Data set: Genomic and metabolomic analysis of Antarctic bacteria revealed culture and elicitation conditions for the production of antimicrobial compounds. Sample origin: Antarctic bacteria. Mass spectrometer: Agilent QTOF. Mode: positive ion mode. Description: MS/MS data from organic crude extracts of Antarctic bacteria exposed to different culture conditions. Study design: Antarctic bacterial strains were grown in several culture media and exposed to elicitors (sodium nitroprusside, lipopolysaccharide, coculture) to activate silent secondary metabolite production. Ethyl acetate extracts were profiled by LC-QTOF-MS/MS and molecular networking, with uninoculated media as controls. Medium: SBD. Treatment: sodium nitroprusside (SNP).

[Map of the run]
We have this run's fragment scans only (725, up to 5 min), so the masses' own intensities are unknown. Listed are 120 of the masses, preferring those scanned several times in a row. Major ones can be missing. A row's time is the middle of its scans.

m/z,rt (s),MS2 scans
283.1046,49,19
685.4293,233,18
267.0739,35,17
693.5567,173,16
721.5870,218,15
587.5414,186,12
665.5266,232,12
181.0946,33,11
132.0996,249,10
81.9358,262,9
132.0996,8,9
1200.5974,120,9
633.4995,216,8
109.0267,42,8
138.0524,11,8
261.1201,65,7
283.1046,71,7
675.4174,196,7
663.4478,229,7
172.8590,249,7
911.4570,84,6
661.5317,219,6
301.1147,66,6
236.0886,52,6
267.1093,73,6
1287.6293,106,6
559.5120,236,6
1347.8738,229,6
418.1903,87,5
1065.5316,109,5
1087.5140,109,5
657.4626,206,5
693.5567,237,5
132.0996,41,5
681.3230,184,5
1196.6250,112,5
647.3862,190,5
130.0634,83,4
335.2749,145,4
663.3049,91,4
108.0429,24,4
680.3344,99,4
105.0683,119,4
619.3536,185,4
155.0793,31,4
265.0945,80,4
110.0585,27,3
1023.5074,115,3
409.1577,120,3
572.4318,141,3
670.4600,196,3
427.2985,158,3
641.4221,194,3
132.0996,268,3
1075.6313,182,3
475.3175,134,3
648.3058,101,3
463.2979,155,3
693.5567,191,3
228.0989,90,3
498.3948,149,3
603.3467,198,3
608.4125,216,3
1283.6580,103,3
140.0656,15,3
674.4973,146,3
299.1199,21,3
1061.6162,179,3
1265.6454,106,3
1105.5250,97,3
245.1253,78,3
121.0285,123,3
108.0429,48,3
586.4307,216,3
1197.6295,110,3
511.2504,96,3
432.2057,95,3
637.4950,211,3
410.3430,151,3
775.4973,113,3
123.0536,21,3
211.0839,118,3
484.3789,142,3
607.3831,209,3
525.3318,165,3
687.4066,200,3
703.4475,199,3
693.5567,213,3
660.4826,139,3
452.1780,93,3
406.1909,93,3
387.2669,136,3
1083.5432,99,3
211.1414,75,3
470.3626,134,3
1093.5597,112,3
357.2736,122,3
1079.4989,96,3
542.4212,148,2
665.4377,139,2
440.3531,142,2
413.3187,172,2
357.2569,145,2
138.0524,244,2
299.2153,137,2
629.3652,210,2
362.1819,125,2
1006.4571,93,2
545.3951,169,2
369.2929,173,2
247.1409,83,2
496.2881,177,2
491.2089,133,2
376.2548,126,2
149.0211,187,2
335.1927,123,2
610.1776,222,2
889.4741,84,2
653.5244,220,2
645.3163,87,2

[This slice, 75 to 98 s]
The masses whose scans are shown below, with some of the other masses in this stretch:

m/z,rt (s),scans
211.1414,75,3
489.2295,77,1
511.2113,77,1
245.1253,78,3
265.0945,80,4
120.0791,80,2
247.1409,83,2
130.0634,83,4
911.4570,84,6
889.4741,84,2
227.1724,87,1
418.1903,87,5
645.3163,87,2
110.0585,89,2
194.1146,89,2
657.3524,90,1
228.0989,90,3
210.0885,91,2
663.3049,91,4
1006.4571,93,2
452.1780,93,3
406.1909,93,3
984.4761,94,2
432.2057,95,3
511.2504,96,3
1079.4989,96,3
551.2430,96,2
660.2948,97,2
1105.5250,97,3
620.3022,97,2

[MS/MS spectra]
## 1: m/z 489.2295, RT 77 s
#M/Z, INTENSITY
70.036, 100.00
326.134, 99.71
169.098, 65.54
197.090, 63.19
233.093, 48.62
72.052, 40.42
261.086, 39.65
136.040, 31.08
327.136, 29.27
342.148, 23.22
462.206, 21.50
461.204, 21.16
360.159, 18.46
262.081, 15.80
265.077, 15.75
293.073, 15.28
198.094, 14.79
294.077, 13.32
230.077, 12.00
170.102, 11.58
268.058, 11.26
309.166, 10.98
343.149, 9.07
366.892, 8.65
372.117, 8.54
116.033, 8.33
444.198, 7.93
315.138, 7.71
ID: Precursor loses C6H12O6 to 309.166. Small ions: 116.033 C4H6NO3+.

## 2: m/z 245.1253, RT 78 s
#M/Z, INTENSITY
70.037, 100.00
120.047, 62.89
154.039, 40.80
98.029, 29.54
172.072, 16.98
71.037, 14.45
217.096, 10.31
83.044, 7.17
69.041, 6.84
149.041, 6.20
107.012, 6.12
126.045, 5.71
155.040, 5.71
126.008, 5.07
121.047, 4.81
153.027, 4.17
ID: Ion formula probably C14H17N2O2+. This scan alone may not settle the call. Much of the strong signal is not assigned to this ion.

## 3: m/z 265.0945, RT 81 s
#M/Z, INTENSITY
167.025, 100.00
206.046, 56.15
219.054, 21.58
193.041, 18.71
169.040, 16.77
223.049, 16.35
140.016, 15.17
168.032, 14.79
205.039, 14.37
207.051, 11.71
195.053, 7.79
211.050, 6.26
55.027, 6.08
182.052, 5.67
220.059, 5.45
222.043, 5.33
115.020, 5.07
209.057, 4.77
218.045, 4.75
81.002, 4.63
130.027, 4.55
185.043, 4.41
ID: Ion formula probably C16H13N2O2+. This scan alone may not settle the call. Confidence 0.71.
Possible structures for C16H12N2O2 [M+H]+ (probability): 0.31 Perlolyrine, OCc1ccc(-c2nccc3c2[nH]c2ccccc23)o1 | 0.05 OCc1ccc(-c2nccc3[nH]c4ccccc4c23)o1 | 0.64 not listed
Peak formulas, by exact mass: 223.049 = C13H7N2O2+ | 211.050 = C12H7N2O2+ | 209.057 = C14H9O2+ | 195.053 = C12H7N2O+

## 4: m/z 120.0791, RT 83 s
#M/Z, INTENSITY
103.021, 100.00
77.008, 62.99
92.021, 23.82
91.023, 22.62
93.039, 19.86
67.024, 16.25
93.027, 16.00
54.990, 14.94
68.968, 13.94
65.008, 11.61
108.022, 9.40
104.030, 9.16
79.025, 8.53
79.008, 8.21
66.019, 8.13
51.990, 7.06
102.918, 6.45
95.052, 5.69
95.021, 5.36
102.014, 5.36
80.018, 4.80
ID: Ion formula probably C8H10N+. This scan alone may not settle the call. Much of the strong signal is not assigned to this ion.

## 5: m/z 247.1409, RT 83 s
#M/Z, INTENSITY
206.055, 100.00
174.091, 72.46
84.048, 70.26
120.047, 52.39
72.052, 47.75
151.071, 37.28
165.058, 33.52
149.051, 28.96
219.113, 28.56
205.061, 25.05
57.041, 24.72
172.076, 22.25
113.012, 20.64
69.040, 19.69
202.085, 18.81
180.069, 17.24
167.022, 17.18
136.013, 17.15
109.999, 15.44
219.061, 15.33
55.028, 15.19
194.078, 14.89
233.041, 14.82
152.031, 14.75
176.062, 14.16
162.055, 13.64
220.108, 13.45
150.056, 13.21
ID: Ion formula probably C14H19N2O2+. This scan alone may not settle the call. Much of the strong signal is not assigned to this ion.

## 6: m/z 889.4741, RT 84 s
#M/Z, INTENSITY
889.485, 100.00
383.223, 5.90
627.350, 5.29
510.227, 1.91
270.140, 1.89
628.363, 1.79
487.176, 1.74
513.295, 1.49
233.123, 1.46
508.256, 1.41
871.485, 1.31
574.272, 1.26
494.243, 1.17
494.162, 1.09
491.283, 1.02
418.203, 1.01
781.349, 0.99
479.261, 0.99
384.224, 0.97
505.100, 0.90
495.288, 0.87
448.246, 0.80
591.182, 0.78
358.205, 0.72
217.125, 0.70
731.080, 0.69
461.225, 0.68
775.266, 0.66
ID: [M+H]+ of C46H64N8O10; a weak lead is CCC(C)C(NC(=O)C1CCCN1C(=O)CNC(=O)C1CCCN1C(=O)C(Cc1ccccc1)NC(=O)C1CCCN1C(=O)C(Cc1ccc(O)cc1)NC(=O)C(N)C(C)C)C(=O)O or something close to it. Confidence 0.51. Likely class: Carboxylic acids and derivatives. This scan alone may not settle the call.
Possible structures for C46H64N8O10 [M+H]+ (probability): 0.34 CCC(C)C(NC(=O)C1CCCN1C(=O)CNC(=O)C1CCCN1C(=O)C(Cc1ccccc1)NC(=O)C1CCCN1C(=O)C(Cc1ccc(O)cc1)NC(=O)C(N)C(C)C)C(=O)O | 0.66 not listed
Peak formulas, by exact mass: 889.485 = C46H65N8O10+ (precursor) | 591.182 = C28H27N6O9+ | 270.140 = C7H20N5O6+

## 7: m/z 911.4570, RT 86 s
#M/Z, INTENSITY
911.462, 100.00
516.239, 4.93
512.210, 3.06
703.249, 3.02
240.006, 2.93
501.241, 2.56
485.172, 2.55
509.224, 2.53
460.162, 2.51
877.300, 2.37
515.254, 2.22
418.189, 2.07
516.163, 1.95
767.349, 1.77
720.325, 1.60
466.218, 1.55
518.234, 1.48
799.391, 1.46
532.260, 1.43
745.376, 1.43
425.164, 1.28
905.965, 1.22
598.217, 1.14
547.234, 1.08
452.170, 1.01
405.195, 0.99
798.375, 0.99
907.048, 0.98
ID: Appears at about the same time as scan 6, and together they fit one molecule, C46H64N8O10, as [M+H]+ there and [M+Na]+ here. [M+Na]+ of C46H64N8O10; a weak lead is CCC(C)C(NC(=O)C1CCCN1C(=O)CNC(=O)C1CCCN1C(=O)C(Cc1ccccc1)NC(=O)C1CCCN1C(=O)C(Cc1ccc(O)cc1)NC(=O)C(N)C(C)C)C(=O)O or something close to it. Confidence 0.51. Likely class: Carboxylic acids and derivatives. Another ion of the same compound would help confirm this.

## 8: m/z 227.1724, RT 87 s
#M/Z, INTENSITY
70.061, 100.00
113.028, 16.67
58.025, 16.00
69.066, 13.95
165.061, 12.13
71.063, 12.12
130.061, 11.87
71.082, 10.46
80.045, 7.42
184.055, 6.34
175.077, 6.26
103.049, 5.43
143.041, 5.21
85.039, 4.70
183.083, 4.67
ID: Ion formula probably C12H23N2O2+. This scan alone may not settle the call. Much of the strong signal is not assigned to this ion.

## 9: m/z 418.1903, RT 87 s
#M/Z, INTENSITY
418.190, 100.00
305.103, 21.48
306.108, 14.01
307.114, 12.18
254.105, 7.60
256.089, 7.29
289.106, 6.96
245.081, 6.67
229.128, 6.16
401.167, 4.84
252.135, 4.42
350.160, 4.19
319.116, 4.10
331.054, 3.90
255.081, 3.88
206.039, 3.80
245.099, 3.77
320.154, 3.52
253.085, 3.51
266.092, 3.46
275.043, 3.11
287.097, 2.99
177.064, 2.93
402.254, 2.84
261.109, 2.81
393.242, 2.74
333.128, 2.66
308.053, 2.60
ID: Level 4: C22H26F2N3O3+.
Peak formulas, by exact mass: 418.190 = C22H26F2N3O3+ (precursor) | 401.167 = C22H23F2N2O3+ | 333.128 = C19H19F2O3+ | 306.108 = C20H14F2N+ | 253.085 = C16H13O3+ | 252.135 = C12H18N3O3+ | 245.099 = C12H15F2O3+ | 177.064 = C9H9N2O2+

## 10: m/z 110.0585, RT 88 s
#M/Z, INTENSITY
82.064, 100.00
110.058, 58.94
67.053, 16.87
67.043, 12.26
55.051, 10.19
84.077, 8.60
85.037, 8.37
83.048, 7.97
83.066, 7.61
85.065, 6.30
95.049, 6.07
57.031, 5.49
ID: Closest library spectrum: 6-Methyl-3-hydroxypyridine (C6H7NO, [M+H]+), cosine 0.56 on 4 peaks; too weak to name it. Tentative formulas, best first: C6H8NO+, score 0.53. Top candidate: [M+H]+ of C6H7NO. If C6H8NO+: fragment formulas: 83.048 C5H7O+, 82.064 C5H8N+, 67.053 C5H7+. Precursor loses CO to 82.064, HNCO to 67.053.

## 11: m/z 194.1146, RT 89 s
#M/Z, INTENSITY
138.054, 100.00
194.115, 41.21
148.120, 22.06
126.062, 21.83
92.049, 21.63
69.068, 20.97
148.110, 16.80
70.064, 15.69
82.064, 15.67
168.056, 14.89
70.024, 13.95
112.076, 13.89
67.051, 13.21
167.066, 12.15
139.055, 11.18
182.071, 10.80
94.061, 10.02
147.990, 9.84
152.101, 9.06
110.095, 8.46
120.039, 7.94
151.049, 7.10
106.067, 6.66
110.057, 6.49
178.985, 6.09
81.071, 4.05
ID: Precursor loses CH2O2 to 148.110. Small ions: 70.064 C4H8N+. Commonly read as 70.064 (proline immonium), though other structures fit.

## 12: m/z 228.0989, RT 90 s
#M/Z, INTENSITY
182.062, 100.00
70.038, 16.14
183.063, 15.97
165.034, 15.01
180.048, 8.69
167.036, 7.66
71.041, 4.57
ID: Ion formula probably C14H14NO2+. This scan alone may not settle the call. Much of the strong signal is not assigned to this ion.

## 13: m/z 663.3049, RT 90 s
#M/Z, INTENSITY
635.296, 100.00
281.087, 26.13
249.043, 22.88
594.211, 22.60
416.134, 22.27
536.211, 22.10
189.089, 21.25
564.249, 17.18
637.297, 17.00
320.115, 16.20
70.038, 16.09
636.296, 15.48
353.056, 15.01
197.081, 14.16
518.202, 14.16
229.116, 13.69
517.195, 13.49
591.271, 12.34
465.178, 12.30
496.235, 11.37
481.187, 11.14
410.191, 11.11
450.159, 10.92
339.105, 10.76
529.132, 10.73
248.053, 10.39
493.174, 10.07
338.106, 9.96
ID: Precursor loses HCN to 636.296. Small ions: 70.038 C2H4N3+.

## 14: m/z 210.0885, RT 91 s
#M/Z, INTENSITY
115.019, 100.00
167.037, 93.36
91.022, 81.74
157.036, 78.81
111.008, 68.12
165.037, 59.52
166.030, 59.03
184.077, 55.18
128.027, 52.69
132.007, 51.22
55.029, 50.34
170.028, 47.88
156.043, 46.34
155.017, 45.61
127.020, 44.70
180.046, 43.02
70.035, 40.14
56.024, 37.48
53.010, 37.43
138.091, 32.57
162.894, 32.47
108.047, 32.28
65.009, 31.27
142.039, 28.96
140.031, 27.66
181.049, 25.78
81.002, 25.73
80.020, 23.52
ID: Small ions: 111.008 C5H3O3+, 55.029 C2H3N2+.

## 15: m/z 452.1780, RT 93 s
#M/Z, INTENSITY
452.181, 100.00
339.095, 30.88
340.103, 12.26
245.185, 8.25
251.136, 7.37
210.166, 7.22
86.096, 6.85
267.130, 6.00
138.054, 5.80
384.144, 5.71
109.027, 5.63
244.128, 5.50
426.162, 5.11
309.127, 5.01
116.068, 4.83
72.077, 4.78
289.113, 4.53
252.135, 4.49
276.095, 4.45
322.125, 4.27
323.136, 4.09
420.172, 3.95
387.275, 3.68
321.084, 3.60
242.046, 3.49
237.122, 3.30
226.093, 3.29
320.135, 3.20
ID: Precursor loses C5H7NO3 to 323.136, C5H8O4 to 320.135. Small ions: 86.096 C5H12N+. Commonly read as 86.096 (leucine or isoleucine immonium), though other structures fit.

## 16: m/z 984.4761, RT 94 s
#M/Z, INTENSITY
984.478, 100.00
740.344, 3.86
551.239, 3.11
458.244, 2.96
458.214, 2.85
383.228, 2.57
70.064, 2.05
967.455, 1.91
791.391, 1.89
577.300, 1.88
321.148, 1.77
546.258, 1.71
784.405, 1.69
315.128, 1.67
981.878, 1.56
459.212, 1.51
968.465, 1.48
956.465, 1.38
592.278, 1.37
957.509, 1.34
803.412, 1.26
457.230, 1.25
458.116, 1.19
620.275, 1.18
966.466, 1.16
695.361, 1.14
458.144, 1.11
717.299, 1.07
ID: Precursor loses NH3 to 967.455, H2O to 966.466. Small ions: 70.064 C4H8N+. Commonly read as 70.064 (proline immonium), though other structures fit.

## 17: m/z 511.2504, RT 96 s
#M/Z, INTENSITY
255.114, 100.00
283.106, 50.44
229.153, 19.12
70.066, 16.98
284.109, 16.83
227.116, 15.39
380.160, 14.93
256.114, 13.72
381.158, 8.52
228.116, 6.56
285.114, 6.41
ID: Likely formula C27H34N4O6 ([M+H]+, ion C27H35N4O6+). Confidence 0.93.
Peak formulas, by exact mass: 283.106 = C16H15N2O3+ | 256.114 = C19H14N+ | 229.153 = C11H21N2O3+ | 227.116 = C14H15N2O+ | 70.066 = C4H8N+

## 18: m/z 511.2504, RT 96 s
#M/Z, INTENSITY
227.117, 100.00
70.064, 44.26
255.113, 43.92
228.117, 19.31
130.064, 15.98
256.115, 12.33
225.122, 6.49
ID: Composition C27H35N4O6+; not identified further. Confidence 0.97.
Peak formulas, by exact mass: 255.113 = C15H15N2O2+ | 228.117 = C6H18N3O6+ | 227.117 = C14H15N2O+ | 225.122 = C11H17N2O3+ | 130.064 = C9H8N+ | 70.064 = C4H8N+

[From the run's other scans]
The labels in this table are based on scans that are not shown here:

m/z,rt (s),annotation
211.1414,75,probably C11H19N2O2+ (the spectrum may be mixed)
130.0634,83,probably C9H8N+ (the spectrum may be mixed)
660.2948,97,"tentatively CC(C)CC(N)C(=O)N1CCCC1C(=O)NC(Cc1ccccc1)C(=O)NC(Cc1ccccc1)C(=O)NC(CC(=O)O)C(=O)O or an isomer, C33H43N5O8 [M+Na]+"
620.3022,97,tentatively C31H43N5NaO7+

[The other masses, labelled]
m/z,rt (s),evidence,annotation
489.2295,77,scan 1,not assigned
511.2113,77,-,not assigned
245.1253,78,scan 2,tentatively C14H17N2O2+ (the spectrum may be mixed)
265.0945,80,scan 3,tentatively C16H13N2O2+
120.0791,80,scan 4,tentatively C8H10N+ (the spectrum may be mixed)
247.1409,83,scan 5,tentatively C14H19N2O2+ (the spectrum may be mixed)
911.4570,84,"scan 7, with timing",probably [M+Na]+ of the molecule that gives 889.4741 (C46H64N8O10)
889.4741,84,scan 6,"tentatively CCC(C)C(NC(=O)C1CCCN1C(=O)CNC(=O)C1CCCN1C(=O)C(Cc1ccccc1)NC(=O)C1CCCN1C(=O)C(Cc1ccc(O)cc1)NC(=O)C(N)C(C)C)C(=O)O or an isomer, C46H64N8O10 [M+H]+"
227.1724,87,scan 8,tentatively C12H23N2O2+ (the spectrum may be mixed)
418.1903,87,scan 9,C22H26F2N3O3+
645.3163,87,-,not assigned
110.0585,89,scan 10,not assigned
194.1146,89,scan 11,not assigned
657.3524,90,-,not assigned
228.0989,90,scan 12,tentatively C14H14NO2+ (the spectrum may be mixed)
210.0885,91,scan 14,not assigned
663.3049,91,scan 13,not assigned
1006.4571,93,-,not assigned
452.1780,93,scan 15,not assigned
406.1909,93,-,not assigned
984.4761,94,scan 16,not assigned
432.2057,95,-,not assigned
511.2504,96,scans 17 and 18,probably C27H34N4O6 [M+H]+
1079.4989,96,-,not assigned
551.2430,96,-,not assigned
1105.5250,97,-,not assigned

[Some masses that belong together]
- At 84 s, 2 masses probably come from one molecule, tentatively CCC(C)C(NC(=O)C1CCCN1C(=O)CNC(=O)C1CCCN1C(=O)C(Cc1ccccc1)NC(=O)C1CCCN1C(=O)C(Cc1ccc(O)cc1)NC(=O)C(N)C(C)C)C(=O)O or an isomer (C46H64N8O10): 889.4741 [M+H]+ and 911.4570 [M+Na]+.